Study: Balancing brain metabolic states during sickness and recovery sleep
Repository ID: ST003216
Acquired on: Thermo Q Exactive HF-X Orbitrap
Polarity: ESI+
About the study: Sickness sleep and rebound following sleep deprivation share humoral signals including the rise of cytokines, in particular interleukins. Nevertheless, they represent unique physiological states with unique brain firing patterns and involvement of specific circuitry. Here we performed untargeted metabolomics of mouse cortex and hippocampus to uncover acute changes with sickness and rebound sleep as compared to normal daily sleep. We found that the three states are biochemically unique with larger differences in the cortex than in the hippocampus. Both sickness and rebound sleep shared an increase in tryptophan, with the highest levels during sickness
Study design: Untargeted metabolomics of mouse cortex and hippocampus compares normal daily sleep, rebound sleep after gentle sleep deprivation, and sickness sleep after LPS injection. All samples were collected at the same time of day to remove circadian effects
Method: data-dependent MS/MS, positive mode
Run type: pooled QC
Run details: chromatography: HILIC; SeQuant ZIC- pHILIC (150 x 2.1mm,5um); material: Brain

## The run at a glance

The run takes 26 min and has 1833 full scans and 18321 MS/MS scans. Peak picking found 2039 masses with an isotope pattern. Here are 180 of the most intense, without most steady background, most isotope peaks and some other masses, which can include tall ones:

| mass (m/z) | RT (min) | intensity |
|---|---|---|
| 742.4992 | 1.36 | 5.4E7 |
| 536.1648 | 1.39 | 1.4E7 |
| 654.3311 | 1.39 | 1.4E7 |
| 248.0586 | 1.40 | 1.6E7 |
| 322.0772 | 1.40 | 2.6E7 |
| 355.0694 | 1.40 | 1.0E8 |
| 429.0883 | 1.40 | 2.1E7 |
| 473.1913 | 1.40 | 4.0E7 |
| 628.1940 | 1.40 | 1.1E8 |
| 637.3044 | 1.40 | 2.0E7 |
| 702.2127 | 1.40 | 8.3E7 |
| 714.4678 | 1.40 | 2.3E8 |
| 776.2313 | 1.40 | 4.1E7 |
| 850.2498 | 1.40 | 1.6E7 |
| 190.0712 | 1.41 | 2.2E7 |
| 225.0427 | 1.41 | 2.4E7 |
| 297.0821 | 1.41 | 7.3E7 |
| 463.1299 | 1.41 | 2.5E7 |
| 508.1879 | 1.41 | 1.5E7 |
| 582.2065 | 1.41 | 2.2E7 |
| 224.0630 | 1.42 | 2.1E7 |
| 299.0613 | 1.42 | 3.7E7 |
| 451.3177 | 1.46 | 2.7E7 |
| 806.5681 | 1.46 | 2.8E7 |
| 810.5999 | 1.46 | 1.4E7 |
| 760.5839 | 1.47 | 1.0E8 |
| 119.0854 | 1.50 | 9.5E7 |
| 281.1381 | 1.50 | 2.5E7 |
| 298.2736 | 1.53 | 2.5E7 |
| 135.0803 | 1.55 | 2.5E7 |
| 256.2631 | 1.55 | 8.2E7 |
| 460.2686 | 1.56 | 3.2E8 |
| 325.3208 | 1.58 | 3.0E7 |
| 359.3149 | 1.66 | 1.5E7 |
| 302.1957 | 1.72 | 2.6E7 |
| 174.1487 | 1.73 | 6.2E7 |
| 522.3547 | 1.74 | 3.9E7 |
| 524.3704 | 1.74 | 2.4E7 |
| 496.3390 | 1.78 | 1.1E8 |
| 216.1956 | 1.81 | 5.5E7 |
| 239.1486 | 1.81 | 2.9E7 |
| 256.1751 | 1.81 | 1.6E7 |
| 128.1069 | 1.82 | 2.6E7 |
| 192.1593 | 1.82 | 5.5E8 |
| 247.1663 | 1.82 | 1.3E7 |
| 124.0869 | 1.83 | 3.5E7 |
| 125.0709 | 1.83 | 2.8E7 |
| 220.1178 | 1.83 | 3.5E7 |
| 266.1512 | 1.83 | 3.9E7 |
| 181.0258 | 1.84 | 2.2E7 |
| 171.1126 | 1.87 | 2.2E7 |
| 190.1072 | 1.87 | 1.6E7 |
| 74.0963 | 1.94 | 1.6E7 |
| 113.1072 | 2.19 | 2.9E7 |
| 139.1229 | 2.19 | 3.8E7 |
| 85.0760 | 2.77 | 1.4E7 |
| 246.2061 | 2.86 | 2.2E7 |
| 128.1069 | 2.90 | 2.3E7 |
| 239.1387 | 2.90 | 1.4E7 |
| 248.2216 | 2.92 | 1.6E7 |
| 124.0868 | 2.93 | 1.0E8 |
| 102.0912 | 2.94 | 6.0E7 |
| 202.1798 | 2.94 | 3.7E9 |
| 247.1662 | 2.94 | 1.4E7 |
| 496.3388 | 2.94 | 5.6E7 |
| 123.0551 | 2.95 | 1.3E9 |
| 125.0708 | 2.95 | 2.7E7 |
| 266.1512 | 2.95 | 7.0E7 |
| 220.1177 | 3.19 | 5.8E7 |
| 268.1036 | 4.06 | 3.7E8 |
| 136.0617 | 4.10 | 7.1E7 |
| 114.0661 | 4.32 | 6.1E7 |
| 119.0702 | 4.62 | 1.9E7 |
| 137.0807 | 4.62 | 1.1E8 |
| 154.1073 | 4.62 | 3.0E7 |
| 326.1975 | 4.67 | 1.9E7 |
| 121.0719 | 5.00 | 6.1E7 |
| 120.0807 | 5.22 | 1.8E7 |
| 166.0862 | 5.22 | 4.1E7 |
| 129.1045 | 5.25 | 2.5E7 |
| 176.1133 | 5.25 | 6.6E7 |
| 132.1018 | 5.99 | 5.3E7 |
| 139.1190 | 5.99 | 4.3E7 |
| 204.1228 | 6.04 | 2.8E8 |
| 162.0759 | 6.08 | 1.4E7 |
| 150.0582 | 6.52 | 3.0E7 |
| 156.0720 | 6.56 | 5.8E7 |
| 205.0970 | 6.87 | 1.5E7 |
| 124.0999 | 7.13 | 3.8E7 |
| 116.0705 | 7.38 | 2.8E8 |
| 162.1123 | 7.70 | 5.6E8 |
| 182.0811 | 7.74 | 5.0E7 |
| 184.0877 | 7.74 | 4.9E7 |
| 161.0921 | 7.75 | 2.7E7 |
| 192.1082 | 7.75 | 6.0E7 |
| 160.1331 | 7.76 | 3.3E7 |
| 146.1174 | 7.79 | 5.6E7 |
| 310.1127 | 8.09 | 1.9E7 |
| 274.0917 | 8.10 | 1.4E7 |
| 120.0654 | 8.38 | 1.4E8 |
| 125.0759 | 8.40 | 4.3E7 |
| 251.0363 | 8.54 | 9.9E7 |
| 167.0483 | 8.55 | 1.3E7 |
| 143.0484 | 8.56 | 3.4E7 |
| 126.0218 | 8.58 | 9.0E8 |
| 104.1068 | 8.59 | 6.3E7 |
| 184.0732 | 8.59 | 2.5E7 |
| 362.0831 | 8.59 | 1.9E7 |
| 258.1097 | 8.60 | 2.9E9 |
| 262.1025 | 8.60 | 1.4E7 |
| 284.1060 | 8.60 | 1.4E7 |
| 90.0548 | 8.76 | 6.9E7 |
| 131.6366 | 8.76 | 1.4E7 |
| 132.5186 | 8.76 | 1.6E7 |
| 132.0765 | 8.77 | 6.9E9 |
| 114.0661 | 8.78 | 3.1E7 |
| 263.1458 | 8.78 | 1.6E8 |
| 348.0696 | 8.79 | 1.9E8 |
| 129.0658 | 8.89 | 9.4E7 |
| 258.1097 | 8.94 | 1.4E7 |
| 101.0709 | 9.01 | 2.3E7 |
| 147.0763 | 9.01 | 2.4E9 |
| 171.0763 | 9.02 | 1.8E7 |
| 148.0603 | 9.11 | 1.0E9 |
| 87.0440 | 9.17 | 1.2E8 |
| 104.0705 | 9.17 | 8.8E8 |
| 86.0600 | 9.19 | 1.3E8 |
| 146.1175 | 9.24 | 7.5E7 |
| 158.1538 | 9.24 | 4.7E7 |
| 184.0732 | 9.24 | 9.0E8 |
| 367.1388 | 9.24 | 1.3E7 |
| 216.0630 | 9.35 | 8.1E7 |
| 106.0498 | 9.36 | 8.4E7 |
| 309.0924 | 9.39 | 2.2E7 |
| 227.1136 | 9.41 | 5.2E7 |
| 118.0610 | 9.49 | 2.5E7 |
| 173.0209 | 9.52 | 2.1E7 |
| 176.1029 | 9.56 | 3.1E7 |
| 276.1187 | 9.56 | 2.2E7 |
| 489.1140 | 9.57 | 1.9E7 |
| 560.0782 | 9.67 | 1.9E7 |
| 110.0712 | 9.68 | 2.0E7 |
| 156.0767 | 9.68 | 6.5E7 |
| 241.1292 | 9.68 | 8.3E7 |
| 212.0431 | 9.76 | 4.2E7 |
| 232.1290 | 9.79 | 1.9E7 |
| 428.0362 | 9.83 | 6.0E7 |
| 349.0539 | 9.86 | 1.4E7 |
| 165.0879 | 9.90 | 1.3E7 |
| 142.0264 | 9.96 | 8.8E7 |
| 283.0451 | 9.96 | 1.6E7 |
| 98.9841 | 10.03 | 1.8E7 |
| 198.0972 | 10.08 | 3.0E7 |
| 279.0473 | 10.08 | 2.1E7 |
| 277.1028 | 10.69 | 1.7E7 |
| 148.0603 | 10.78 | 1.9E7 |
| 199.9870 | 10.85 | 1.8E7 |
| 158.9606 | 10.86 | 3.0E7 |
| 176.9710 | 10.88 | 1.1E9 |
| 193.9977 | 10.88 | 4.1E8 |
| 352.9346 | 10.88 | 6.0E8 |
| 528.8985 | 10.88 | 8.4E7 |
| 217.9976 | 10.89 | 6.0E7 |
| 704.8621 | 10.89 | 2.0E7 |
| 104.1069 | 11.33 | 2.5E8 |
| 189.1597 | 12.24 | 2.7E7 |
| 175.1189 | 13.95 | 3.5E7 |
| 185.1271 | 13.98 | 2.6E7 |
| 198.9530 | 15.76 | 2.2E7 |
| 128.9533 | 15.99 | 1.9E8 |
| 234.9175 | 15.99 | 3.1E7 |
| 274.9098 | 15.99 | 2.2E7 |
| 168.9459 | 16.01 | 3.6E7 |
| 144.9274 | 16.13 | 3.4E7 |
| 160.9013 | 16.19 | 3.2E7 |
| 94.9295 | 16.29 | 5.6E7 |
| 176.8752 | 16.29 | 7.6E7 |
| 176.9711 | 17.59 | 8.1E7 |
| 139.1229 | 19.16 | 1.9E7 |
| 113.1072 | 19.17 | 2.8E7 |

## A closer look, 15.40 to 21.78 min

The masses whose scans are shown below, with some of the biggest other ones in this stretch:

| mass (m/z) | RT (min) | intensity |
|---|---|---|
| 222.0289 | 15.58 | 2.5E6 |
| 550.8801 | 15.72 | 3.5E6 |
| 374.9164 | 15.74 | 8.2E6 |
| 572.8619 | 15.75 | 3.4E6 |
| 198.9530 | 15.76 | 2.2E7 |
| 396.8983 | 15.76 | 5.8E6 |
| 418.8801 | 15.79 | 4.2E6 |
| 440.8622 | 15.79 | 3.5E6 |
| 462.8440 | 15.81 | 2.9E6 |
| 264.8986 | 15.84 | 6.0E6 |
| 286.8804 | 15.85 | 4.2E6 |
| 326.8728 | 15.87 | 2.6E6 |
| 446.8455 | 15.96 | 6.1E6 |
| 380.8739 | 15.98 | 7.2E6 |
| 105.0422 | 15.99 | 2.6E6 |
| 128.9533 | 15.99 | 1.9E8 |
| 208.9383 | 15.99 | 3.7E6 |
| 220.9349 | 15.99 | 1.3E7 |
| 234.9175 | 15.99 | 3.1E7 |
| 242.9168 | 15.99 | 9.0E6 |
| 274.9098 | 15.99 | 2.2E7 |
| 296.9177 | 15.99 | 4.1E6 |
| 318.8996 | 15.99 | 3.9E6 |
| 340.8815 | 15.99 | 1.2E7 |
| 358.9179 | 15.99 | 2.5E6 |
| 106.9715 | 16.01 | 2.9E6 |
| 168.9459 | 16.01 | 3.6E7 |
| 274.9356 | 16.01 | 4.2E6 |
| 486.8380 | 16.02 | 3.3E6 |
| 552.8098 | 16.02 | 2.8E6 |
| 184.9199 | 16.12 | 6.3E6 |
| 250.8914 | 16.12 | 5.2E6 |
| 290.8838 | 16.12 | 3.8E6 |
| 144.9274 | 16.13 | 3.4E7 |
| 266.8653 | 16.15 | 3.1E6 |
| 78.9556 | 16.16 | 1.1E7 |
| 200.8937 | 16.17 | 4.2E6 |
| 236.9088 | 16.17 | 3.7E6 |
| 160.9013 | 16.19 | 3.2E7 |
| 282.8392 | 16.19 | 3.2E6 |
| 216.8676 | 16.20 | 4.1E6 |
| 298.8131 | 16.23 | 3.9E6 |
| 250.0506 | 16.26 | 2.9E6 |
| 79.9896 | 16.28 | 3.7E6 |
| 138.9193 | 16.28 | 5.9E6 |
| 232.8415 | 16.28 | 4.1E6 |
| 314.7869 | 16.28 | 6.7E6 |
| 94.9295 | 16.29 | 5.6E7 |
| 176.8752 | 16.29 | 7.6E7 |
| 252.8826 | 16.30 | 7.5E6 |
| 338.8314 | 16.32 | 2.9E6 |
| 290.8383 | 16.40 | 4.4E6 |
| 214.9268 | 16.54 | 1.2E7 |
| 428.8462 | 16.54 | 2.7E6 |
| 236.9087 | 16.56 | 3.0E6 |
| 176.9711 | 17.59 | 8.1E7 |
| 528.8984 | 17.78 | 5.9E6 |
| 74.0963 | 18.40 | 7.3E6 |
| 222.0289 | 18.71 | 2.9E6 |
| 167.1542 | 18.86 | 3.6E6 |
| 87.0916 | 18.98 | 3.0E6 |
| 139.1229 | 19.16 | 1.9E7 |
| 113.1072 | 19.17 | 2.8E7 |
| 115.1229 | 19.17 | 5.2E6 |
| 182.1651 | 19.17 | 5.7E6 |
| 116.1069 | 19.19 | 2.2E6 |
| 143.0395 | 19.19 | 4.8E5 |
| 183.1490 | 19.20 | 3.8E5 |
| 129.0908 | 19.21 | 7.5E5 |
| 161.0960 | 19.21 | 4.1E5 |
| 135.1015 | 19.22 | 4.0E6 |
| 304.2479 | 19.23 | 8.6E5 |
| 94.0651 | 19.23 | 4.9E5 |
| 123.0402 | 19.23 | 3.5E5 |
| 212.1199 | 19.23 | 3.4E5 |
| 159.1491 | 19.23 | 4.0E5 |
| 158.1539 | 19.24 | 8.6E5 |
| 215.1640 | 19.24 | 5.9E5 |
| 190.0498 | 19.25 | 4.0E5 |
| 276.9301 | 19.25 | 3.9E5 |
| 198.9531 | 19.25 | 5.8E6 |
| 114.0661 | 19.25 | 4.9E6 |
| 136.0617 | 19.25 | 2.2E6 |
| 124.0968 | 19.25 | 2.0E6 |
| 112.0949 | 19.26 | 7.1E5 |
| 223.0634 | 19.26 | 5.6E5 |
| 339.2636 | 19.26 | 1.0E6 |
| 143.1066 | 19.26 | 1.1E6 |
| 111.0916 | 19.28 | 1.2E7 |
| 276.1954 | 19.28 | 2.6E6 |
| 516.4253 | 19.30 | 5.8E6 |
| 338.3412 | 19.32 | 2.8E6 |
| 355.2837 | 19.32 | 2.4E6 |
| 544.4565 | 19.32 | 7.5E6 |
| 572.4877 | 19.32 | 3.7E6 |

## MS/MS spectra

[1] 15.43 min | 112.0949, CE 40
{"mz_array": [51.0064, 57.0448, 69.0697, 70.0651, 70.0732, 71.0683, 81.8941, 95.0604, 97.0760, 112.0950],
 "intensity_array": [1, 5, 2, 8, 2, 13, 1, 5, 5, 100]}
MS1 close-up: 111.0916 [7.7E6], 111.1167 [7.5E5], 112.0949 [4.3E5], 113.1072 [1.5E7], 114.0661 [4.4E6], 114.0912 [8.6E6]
Ion formula C6H11N2+; adduct and structure open. The selected precursor is its M+1 isotope peak.

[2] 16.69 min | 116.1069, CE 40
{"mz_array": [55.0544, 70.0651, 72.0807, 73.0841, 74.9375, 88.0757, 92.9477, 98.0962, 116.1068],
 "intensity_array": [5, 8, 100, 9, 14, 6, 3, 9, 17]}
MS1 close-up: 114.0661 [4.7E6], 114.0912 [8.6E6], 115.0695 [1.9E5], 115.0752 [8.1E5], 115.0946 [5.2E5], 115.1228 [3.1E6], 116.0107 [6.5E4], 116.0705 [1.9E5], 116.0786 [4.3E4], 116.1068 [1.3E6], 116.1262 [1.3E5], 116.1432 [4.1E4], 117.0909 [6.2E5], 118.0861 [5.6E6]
Ion formula C6H14NO+; adduct and structure open.
Assigned peaks: m/z 55.0544 C4H7+ loss of C2H7NO; m/z 70.0651 C4H8N+ loss of C2H6O; m/z 72.0807 C4H10N+ loss of C2H4O; m/z 88.0757 C4H10NO+ loss of C2H4; m/z 98.0962 C6H12N+ loss of H2O; m/z 116.1068 C6H14NO+ precursor

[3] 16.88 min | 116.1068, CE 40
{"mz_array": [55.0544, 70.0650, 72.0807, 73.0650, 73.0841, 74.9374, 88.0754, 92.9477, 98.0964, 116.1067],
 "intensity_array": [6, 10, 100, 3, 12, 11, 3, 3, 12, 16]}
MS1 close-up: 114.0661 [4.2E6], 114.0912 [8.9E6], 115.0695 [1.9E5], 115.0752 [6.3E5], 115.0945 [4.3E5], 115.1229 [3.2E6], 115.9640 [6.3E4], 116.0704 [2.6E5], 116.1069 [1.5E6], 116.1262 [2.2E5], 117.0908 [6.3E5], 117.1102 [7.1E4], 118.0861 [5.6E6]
Ion formula C6H14NO+; adduct and structure open.
Assigned peaks: m/z 55.0544 C4H7+ loss of C2H7NO; m/z 70.0650 C4H8N+ loss of C2H6O; m/z 72.0807 C4H10N+ loss of C2H4O; m/z 98.0964 C6H12N+ loss of H2O; m/z 116.1067 C6H14NO+ precursor

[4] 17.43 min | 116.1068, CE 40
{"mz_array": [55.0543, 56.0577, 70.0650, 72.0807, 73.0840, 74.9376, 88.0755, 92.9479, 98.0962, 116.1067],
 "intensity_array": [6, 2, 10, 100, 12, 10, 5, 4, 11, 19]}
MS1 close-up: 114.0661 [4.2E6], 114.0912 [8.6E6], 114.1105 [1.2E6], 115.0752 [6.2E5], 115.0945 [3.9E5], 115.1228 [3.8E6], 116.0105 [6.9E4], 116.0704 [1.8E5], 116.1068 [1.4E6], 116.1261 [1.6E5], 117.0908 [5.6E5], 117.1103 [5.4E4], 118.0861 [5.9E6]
Ion formula C6H14NO+; adduct and structure open.
Assigned peaks: m/z 55.0543 C4H7+ loss of C2H7NO; m/z 70.0650 C4H8N+ loss of C2H6O; m/z 72.0807 C4H10N+ loss of C2H4O; m/z 88.0755 C4H10NO+ loss of C2H4; m/z 98.0962 C6H12N+ loss of H2O; m/z 116.1067 C6H14NO+ precursor

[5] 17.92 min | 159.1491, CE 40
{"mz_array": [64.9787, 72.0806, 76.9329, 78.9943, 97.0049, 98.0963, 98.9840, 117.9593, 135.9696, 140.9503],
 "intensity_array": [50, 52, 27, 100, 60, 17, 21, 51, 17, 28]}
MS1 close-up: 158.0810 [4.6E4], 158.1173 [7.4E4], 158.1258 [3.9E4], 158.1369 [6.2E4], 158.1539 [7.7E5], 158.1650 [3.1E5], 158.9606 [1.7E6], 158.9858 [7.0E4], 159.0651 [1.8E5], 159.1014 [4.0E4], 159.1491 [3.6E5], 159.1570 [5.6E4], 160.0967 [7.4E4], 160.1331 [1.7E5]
Tentative composition C8H19N2O+. The spectrum may be mixed.

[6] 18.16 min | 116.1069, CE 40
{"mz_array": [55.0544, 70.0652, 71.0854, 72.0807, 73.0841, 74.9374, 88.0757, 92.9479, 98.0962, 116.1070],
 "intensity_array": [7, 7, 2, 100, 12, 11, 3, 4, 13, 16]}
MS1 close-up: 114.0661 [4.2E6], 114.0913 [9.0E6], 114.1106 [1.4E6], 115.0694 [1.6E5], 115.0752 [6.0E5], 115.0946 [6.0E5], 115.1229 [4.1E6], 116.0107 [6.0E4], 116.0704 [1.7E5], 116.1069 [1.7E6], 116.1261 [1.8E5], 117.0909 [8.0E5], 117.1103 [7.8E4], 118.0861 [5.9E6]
Ion formula C6H14NO+; adduct and structure open.
Assigned peaks: m/z 55.0544 C4H7+ loss of C2H7NO; m/z 70.0652 C4H8N+ loss of C2H6O; m/z 72.0807 C4H10N+ loss of C2H4O; m/z 98.0962 C6H12N+ loss of H2O; m/z 116.1070 C6H14NO+ precursor

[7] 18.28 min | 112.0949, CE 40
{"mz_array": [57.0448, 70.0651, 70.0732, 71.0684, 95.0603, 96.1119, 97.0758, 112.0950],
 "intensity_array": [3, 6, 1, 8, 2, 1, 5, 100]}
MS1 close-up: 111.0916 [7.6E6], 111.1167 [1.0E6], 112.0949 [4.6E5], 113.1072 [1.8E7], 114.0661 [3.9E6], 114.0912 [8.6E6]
Ion formula C6H11N2+; adduct and structure open. The selected precursor is its M+1 isotope peak.

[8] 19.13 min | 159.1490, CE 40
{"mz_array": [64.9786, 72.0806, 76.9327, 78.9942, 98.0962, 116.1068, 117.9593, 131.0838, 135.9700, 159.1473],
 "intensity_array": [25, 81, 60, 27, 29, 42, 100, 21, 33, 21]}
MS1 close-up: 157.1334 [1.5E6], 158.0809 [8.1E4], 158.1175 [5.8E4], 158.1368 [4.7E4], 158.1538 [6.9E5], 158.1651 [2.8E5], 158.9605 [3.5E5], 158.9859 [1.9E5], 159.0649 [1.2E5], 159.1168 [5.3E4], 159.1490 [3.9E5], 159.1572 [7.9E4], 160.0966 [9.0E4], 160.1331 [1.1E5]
Ion formula C8H19N2O+; adduct and structure open. Another ion of the same compound would help confirm this. The spectrum may be mixed.

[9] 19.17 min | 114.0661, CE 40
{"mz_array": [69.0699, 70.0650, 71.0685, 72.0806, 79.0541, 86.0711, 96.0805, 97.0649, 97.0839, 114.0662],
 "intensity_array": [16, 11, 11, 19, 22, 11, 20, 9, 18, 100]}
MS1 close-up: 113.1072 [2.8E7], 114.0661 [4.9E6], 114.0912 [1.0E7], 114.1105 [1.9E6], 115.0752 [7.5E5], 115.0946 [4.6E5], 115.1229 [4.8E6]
Likely formula C4H7N3O ([M+H]+, ion C4H8N3O+). The spectrum may be mixed.

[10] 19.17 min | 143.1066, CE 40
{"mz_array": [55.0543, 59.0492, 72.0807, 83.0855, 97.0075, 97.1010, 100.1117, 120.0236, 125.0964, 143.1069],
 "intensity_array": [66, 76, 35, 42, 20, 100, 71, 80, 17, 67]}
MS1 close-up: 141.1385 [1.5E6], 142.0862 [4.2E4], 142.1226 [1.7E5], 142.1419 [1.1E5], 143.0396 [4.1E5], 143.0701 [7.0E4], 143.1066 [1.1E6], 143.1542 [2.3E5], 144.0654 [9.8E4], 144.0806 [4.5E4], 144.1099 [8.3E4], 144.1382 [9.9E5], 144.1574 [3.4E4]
Ion formula C8H15O2+; adduct and structure open.
Assigned peaks: m/z 55.0543 C4H7+ loss of C4H8O2; m/z 59.0492 C3H7O+ loss of C5H8O; m/z 83.0855 C6H11+ loss of C2H4O2; m/z 97.1010 C7H13+ loss of CH2O2; m/z 125.0964 C8H13O+ loss of H2O; m/z 143.1069 C8H15O2+ precursor

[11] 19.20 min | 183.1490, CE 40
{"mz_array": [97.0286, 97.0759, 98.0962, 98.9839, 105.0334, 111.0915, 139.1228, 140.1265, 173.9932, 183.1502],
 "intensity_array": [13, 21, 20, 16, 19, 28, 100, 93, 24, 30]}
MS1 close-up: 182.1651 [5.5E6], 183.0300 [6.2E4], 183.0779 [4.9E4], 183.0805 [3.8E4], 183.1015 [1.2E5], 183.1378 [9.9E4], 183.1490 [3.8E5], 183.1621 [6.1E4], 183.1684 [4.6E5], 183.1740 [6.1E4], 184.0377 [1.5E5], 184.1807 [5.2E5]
Fragments with one fitting formula: 139.1228 C8H15N2+, 111.0915 C6H11N2+, 98.0962 C6H12N+, 97.0759 C5H9N2+. The spectrum may be mixed.

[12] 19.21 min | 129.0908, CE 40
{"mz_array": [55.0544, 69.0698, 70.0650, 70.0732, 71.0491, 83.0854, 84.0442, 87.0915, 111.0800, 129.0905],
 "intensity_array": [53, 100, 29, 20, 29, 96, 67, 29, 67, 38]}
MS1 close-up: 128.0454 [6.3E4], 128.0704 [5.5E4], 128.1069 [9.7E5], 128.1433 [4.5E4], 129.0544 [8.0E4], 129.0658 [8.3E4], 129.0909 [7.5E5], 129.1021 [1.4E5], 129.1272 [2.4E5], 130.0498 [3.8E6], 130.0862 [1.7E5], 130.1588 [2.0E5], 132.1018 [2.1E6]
Losses from the precursor: H2O to 111.0800, CH2O2 to 83.0854, C2H4O2 to 69.0698. Fragments with one fitting formula: 111.0800 C7H11O+, 87.0915 C4H11N2+, 84.0442 C4H6NO+, 83.0854 C6H11+, 71.0491 C4H7O+, 70.0650 C4H8N+, 69.0698 C5H9+, 55.0544 C4H7+. Commonly read as 84.0442 (glutamate or glutamine fragment), 70.0650 (proline immonium), though other structures fit.

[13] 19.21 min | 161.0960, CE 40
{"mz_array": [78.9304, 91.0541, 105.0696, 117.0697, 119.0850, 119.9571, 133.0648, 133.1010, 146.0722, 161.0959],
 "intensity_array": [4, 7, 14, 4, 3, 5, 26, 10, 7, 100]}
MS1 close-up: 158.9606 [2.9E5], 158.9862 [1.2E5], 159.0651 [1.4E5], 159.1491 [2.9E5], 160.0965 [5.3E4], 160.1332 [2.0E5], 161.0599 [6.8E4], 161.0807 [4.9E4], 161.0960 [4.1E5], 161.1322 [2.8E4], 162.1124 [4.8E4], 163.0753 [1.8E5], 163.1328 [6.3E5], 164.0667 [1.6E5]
Ion formula C11H13O+; adduct and structure open. May be an in-source fragment.
Assigned peaks: m/z 91.0541 C7H7+ loss of C4H6O; m/z 105.0696 C8H9+ loss of C3H4O; m/z 117.0697 C9H9+ loss of C2H4O; m/z 119.0850 C9H11+ loss of C2H2O; m/z 133.0648 C9H9O+ loss of C2H4; m/z 133.1010 C10H13+ loss of CO; m/z 146.0722 C10H10O+•; m/z 161.0959 C11H13O+ precursor

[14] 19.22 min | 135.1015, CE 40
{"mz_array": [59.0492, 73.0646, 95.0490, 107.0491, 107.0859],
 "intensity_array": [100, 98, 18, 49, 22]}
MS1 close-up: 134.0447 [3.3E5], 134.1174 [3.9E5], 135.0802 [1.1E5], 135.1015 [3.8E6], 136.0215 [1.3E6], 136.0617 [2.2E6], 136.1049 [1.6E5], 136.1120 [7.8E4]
Likely formula C6H14O3 ([M+H]+, ion C6H15O3+).
Assigned peaks: m/z 59.0492 C3H7O+ loss of C3H8O2; m/z 73.0646 C4H9O+ loss of C2H6O2

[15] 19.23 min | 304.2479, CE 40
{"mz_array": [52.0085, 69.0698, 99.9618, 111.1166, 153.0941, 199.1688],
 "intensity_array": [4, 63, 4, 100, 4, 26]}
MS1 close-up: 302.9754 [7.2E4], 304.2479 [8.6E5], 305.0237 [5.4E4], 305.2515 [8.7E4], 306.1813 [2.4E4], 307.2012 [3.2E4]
Likely 2,2,4-Trimethyl-1,3-pentadienol diisobutyrate, CC(C)C(=O)OCC(C)(C)C(OC(=O)C(C)C)C(C)C or a close isomer (C16H30O4, [M+NH4]+).
Assigned peaks: m/z 69.0698 C5H9+; m/z 111.1166 C8H15+; m/z 199.1688 C12H23O2+
Chance of each structure for C16H30O4 [M+NH4]+: 2,2,4-Trimethyl-1,3-pentadienol diisobutyrate, CC(C)C(=O)OCC(C)(C)C(OC(=O)C(C)C)C(C)C: 0.45; none of these: 0.55

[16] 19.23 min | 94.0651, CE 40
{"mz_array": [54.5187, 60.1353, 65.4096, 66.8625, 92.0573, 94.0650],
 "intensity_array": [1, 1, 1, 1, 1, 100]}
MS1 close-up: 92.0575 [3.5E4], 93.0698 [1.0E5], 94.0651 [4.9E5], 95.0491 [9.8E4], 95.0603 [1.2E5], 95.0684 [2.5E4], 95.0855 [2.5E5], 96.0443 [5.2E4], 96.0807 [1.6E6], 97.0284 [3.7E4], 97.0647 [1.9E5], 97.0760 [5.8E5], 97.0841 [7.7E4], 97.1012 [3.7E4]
Tentative composition C6H8N+. May be an in-source fragment.

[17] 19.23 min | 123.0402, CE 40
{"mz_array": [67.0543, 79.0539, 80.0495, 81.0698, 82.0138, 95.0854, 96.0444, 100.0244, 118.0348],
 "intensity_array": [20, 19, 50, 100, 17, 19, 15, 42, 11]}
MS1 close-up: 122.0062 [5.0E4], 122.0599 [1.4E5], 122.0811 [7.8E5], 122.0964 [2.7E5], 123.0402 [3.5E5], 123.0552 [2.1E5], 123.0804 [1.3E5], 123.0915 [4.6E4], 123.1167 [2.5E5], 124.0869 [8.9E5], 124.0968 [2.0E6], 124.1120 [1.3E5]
Fragments with one fitting formula: 67.0543 C5H7+. The spectrum may be mixed.

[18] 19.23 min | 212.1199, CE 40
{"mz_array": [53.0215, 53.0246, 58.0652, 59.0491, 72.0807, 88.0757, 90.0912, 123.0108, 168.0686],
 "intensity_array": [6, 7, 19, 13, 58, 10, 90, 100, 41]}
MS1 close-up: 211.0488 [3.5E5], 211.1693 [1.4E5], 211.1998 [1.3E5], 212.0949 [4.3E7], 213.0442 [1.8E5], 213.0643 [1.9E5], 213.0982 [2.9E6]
Fragments with one fitting formula: 72.0807 C4H10N+, 58.0652 C3H8N+. The spectrum may be mixed.

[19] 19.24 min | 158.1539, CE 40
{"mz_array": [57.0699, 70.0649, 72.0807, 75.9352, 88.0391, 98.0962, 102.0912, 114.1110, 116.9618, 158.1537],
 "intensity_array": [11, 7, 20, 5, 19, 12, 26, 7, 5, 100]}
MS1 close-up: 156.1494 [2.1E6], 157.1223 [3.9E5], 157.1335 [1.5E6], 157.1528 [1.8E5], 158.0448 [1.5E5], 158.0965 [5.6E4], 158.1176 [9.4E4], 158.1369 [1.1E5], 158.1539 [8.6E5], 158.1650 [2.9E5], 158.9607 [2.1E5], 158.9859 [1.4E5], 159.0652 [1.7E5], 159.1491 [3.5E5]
Likely formula C9H19NO ([M+H]+, ion C9H20NO+).
Assigned peaks: m/z 57.0699 C4H9+; m/z 70.0649 C4H8N+ loss of C5H12O; m/z 72.0807 C4H10N+ loss of C5H10O; m/z 98.0962 C6H12N+ loss of C3H8O; m/z 102.0912 C5H12NO+ loss of C4H8; m/z 158.1537 C9H20NO+ precursor

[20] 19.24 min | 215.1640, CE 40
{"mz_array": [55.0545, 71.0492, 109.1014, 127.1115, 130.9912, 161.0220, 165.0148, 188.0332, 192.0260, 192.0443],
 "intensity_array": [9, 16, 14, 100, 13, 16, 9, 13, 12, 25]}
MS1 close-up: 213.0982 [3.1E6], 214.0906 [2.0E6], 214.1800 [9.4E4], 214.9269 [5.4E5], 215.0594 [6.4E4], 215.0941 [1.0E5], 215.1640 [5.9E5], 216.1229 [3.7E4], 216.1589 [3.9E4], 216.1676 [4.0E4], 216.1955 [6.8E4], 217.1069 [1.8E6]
Likely formula C12H22O3 ([M+H]+, ion C12H23O3+). The spectrum may be mixed.
Assigned peaks: m/z 55.0545 C4H7+; m/z 71.0492 C4H7O+; m/z 109.1014 C8H13+; m/z 127.1115 C8H15O+ loss of C4H8O2

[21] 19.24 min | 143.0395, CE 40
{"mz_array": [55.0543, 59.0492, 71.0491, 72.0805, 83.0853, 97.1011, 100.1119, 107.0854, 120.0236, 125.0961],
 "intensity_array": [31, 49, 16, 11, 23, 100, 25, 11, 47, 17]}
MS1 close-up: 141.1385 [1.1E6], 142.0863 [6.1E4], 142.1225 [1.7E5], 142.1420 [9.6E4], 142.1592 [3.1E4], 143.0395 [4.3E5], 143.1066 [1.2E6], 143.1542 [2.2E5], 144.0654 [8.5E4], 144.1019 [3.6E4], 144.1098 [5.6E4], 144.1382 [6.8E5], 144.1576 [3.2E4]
Fragments with one fitting formula: 71.0491 C4H7O+. The spectrum may be mixed.

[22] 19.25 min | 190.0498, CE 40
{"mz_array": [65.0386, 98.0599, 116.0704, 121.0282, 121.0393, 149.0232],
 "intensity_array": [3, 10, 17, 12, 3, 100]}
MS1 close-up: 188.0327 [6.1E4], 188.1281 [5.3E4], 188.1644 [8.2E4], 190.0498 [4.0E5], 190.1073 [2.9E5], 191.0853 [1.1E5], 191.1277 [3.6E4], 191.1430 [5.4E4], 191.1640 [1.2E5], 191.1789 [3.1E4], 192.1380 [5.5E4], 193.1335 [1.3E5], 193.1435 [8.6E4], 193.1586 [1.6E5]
Tentative composition C10H8NO3+.
Assigned peaks: m/z 121.0282 C7H5O2+ loss of C3H3NO; m/z 149.0232 C8H5O3+ loss of C2H3N

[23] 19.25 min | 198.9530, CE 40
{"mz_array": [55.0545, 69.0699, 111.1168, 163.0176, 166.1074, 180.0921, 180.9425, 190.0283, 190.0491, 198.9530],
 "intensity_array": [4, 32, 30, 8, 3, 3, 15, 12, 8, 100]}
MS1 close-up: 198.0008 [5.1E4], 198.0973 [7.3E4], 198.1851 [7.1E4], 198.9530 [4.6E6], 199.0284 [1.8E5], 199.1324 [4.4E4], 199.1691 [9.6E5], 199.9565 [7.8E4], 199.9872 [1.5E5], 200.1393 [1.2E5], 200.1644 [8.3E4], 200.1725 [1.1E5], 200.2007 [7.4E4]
Ion formula CH6NaO6P2+; adduct and structure open. This scan alone may not settle the call.

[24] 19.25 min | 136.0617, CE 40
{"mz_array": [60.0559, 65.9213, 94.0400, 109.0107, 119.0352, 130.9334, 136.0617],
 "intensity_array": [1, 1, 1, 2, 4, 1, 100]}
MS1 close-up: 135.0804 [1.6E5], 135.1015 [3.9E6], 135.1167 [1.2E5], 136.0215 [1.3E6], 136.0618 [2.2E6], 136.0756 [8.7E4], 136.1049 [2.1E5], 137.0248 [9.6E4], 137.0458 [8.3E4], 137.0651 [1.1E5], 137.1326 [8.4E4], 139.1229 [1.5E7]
Ion formula C5H6N5+; adduct and structure open.
Assigned peaks: m/z 94.0400 C4H4N3+ loss of CH2N2; m/z 119.0352 C5H3N4+ loss of NH3; m/z 136.0617 C5H6N5+ precursor

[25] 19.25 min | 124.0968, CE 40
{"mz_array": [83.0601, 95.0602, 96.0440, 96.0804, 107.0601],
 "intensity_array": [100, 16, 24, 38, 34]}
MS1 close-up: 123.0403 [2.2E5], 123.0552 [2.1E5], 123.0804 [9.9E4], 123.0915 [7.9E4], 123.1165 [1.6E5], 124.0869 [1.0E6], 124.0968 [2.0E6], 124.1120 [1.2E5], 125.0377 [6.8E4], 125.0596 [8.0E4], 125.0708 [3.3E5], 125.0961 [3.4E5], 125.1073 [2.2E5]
Not annotated.

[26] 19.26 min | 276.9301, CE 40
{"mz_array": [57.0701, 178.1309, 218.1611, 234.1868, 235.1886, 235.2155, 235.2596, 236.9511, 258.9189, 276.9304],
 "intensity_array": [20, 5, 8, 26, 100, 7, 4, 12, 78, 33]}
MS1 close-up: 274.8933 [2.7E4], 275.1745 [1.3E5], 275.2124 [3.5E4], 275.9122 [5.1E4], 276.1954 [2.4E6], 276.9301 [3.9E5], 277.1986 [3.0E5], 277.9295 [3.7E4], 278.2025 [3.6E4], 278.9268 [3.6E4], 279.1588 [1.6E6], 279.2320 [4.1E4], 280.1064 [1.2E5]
Reads as inorganic or metal-containing ion. This scan alone may not settle the call.

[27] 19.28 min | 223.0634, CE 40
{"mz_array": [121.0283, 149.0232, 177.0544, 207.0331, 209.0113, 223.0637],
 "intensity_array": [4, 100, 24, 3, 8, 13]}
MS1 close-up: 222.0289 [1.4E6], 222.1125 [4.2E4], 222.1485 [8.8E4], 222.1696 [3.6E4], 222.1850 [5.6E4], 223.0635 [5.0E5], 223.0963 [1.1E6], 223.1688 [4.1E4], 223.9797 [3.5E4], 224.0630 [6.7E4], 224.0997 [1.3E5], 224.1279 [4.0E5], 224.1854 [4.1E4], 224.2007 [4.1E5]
Probably not a sample metabolite as such: calcium adduct ion, CaC10H15O3+. The spectrum may be mixed.

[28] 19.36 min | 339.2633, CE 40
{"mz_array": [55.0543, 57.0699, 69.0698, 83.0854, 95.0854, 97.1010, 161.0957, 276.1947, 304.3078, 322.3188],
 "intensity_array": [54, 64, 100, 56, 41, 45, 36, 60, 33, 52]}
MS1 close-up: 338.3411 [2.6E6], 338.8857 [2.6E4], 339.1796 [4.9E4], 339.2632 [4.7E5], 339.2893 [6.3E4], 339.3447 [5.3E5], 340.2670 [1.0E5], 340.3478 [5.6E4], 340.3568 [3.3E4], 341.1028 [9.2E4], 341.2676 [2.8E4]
Tentative composition C19H35N2O3+. This scan alone may not settle the call. The spectrum may be mixed.
Assigned peaks: m/z 55.0543 C4H7+; m/z 57.0699 C4H9+; m/z 69.0698 C5H9+; m/z 83.0854 C6H11+; m/z 95.0854 C7H11+; m/z 97.1010 C7H13+; m/z 161.0957 C11H13O+; m/z 276.1947 C17H26NO2+

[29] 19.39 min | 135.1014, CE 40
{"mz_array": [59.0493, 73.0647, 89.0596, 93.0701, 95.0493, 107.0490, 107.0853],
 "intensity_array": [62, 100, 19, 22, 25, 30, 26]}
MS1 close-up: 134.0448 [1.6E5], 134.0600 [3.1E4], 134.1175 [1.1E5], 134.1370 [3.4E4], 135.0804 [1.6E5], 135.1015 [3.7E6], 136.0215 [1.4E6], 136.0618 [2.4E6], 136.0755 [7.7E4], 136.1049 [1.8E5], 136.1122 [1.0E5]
[M+H]+ of C6H14O3; a weak lead is 2-(2-Ethoxyethoxy)ethanol, CCOCCOCCO or something close to it.
Assigned peaks: m/z 59.0493 C3H7O+ loss of C3H8O2; m/z 73.0647 C4H9O+ loss of C2H6O2; m/z 89.0596 C4H9O2+ loss of C2H6O
Chance of each structure for C6H14O3 [M+H]+: 2-(2-Ethoxyethoxy)ethanol, CCOCCOCCO: 0.43; none of these: 0.57

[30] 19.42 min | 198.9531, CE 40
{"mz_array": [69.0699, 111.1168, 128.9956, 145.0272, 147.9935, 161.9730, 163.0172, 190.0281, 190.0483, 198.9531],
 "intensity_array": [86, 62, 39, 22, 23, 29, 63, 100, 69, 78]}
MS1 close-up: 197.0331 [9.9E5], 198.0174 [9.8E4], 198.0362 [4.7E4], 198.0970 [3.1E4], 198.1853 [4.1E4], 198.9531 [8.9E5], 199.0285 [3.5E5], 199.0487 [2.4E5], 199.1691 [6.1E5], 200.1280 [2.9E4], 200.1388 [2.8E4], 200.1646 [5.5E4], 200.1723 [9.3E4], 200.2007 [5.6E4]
Ion formula CH6NaO6P2+; adduct and structure open. This scan alone may not settle the call. Much of the strong signal is not assigned to this ion. The spectrum may be mixed.

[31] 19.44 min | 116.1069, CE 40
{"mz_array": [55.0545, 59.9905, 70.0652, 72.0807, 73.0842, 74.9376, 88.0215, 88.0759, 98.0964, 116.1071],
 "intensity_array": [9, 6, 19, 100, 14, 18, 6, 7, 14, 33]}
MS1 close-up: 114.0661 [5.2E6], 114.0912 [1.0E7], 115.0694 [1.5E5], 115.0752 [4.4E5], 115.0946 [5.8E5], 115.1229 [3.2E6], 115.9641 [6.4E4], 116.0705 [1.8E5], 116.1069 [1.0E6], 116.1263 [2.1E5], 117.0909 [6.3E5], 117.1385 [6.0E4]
Ion formula C6H14NO+; adduct and structure open.
Assigned peaks: m/z 55.0545 C4H7+ loss of C2H7NO; m/z 70.0652 C4H8N+ loss of C2H6O; m/z 72.0807 C4H10N+ loss of C2H4O; m/z 88.0759 C4H10NO+ loss of C2H4; m/z 98.0964 C6H12N+ loss of H2O; m/z 116.1071 C6H14NO+ precursor

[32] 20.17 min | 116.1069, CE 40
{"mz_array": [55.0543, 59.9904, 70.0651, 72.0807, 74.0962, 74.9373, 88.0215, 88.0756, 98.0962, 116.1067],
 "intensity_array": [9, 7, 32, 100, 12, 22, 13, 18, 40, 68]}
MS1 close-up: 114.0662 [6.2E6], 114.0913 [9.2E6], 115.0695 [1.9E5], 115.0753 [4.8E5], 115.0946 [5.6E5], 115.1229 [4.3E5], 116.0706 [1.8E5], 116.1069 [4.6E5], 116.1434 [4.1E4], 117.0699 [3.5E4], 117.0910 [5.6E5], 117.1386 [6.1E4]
Ion formula C6H14NO+; adduct and structure open.
Assigned peaks: m/z 55.0543 C4H7+ loss of C2H7NO; m/z 70.0651 C4H8N+ loss of C2H6O; m/z 72.0807 C4H10N+ loss of C2H4O; m/z 74.0962 C4H12N+ loss of C2H2O; m/z 88.0756 C4H10NO+ loss of C2H4; m/z 98.0962 C6H12N+ loss of H2O; m/z 116.1067 C6H14NO+ precursor

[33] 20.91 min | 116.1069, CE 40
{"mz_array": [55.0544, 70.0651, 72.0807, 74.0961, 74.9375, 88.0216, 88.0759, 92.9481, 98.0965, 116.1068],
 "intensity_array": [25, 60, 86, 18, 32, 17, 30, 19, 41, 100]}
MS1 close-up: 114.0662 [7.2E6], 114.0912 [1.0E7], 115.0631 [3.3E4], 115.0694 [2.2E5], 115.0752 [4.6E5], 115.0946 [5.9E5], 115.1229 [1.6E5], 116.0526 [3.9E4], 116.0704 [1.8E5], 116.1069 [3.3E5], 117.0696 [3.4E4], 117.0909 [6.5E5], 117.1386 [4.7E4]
Losses from the precursor: H2O to 98.0965, C2H4 to 88.0759, C2H6O to 70.0651. Tentative formulas, best first: C6H14NO+ 0.92. If right, neutral C6H13NO, [M+H]+. Under C6H14NO+: assigned product ions: 98.0965 C6H12N+, 88.0759 C4H10NO+, 74.0961 C4H12N+, 72.0807 C4H10N+, 70.0651 C4H8N+, 55.0544 C4H7+. The spectrum may be mixed.

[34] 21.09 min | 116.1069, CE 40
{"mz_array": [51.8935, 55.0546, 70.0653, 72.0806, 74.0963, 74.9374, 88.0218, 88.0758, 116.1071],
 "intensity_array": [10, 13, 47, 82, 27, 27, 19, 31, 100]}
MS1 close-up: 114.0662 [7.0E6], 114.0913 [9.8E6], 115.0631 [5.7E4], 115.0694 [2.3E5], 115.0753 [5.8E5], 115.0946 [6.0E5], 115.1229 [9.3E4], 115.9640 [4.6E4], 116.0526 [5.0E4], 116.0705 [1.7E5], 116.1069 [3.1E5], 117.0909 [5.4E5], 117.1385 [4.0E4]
Losses from the precursor: C2H4 to 88.0758, C2H2O to 74.0963, C2H6O to 70.0653. Tentative formulas, best first: C6H14NO+ 0.78. Under C6H14NO+: assigned ions: 88.0758 C4H10NO+, 74.0963 C4H12N+, 72.0806 C4H10N+, 70.0653 C4H8N+, 55.0546 C4H7+. The spectrum may be mixed.

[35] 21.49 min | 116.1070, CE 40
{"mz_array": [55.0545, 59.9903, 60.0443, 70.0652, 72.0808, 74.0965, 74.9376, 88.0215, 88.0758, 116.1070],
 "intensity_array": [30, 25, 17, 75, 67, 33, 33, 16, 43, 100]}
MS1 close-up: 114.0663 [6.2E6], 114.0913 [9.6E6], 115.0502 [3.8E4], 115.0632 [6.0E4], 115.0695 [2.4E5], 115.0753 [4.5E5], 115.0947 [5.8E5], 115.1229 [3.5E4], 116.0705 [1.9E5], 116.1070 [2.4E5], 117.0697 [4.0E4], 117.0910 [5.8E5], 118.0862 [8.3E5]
Losses from the precursor: C2H4 to 88.0758, C2H2O to 74.0965, C2H6O to 70.0652. Tentative formulas, best first: C6H14NO+ 0.89. If right, neutral C6H13NO, [M+H]+. Under C6H14NO+: assigned product ions: 88.0758 C4H10NO+, 74.0965 C4H12N+, 72.0808 C4H10N+, 70.0652 C4H8N+, 60.0443 C2H6NO+, 55.0545 C4H7+. The spectrum may be mixed.

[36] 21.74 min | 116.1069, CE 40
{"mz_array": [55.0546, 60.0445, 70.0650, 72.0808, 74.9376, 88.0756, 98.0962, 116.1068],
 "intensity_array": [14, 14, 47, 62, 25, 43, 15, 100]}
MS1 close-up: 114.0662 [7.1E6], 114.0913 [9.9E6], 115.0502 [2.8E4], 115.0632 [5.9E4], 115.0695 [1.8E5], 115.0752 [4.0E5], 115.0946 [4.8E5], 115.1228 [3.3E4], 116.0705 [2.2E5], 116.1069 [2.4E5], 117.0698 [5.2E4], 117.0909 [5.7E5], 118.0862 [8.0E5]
Ion formula C6H14NO+; adduct and structure open.
Assigned peaks: m/z 55.0546 C4H7+ loss of C2H7NO; m/z 60.0445 C2H6NO+ loss of C4H8; m/z 70.0650 C4H8N+ loss of C2H6O; m/z 72.0808 C4H10N+ loss of C2H4O; m/z 88.0756 C4H10NO+ loss of C2H4; m/z 98.0962 C6H12N+ loss of H2O; m/z 116.1068 C6H14NO+ precursor

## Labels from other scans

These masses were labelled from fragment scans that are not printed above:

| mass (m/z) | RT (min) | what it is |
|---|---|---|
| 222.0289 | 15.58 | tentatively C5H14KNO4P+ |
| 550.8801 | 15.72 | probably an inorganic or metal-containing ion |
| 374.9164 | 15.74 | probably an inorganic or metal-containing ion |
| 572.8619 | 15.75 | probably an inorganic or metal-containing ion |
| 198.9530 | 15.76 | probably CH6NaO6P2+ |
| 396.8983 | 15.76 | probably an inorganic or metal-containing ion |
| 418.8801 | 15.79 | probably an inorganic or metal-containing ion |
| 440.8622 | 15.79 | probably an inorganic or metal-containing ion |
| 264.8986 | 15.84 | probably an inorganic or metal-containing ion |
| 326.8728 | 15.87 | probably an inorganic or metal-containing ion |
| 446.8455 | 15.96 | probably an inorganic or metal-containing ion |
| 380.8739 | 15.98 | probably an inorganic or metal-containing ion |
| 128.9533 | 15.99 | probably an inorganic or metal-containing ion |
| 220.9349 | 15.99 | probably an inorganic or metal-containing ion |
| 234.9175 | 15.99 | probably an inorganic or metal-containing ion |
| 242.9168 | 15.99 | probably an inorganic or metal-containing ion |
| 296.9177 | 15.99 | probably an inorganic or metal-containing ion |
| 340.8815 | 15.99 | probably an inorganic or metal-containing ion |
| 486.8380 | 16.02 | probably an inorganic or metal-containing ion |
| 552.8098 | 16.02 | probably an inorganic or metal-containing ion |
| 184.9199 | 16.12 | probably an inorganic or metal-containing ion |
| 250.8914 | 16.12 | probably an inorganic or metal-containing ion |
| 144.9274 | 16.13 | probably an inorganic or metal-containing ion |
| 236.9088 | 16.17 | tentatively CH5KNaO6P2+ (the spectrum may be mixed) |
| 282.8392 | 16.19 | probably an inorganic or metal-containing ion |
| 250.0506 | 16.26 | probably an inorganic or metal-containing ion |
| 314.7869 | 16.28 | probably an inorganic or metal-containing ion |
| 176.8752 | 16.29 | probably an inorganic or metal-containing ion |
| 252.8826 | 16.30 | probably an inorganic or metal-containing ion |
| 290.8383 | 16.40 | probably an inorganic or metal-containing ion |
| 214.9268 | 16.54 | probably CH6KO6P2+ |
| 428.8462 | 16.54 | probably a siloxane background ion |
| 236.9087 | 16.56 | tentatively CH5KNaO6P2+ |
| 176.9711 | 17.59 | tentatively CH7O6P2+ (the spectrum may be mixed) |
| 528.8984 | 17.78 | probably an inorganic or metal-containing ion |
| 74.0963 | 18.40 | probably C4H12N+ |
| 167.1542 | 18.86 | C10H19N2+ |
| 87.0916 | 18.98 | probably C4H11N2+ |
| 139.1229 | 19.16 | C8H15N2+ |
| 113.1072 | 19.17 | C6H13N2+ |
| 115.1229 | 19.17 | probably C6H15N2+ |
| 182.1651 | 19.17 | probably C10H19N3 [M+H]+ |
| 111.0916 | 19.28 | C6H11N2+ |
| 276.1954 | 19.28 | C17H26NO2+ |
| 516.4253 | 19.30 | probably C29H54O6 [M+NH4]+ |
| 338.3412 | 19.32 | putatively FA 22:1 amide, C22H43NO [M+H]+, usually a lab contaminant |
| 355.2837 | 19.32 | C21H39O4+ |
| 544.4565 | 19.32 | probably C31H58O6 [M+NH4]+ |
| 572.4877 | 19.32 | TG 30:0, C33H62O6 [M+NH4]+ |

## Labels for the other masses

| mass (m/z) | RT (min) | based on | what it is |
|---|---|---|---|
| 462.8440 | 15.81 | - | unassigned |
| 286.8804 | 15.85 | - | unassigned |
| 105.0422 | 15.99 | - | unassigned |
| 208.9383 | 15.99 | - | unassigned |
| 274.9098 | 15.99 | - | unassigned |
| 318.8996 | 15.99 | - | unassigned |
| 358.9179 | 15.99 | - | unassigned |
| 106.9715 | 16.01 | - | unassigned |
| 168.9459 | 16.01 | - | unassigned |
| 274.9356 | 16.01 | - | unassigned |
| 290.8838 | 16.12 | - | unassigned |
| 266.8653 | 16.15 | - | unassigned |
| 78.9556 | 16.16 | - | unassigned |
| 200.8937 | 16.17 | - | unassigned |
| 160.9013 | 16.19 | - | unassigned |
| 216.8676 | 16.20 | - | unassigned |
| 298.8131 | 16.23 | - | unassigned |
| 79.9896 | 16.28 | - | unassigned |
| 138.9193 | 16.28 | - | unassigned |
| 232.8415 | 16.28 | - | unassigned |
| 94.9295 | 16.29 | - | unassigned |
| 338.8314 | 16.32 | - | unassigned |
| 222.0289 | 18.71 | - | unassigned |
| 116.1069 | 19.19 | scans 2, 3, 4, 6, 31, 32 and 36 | C6H14NO+ |
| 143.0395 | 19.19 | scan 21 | unassigned |
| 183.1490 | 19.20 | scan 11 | unassigned |
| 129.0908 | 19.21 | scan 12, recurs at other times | unassigned (perhaps background, or a peak's tail) |
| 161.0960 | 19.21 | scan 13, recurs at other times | C11H13O+ (perhaps background, or a peak's tail) |
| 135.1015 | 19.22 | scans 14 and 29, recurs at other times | tentatively 2-(2-Ethoxyethoxy)ethanol or an isomer, C6H14O3 [M+H]+, usually a lab contaminant (perhaps background, or a peak's tail) |
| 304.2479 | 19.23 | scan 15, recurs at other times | likely 2,2,4-Trimethyl-1,3-pentadienol diisobutyrate or an isomer, C16H30O4 [M+NH4]+, usually a lab contaminant (perhaps background, or a peak's tail) |
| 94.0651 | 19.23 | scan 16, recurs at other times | tentatively C6H8N+ (perhaps background, or a peak's tail) |
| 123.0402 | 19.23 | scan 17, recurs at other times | unassigned (perhaps background, or a peak's tail) |
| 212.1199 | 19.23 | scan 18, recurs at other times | unassigned (perhaps background, or a peak's tail) |
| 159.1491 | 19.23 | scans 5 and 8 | tentatively C8H19N2O+ (the spectrum may be mixed) |
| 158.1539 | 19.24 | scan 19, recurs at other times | probably C9H19NO [M+H]+ (perhaps background, or a peak's tail) |
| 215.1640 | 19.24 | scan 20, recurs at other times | probably C12H22O3 [M+H]+ (the spectrum may be mixed) (perhaps background, or a peak's tail) |
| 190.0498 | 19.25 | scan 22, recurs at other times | tentatively C10H8NO3+ (perhaps background, or a peak's tail) |
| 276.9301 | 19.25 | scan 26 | probably an inorganic or metal-containing ion |
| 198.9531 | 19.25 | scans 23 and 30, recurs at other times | probably CH6NaO6P2+ (perhaps background, or a peak's tail) |
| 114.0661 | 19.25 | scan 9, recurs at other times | probably C4H7N3O [M+H]+ (the spectrum may be mixed) (perhaps background, or a peak's tail) |
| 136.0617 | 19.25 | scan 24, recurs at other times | C5H6N5+ (perhaps background, or a peak's tail) |
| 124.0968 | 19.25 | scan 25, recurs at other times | unassigned (perhaps background, or a peak's tail) |
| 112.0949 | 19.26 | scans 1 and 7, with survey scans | probably an isotope peak of 111.0916 |
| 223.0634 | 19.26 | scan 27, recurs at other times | probably a calcium adduct ion (perhaps background, or a peak's tail) |
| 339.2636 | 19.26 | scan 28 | tentatively C19H35N2O3+ (the spectrum may be mixed) |
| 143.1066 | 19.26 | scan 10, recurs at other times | C8H15O2+ (perhaps background, or a peak's tail) |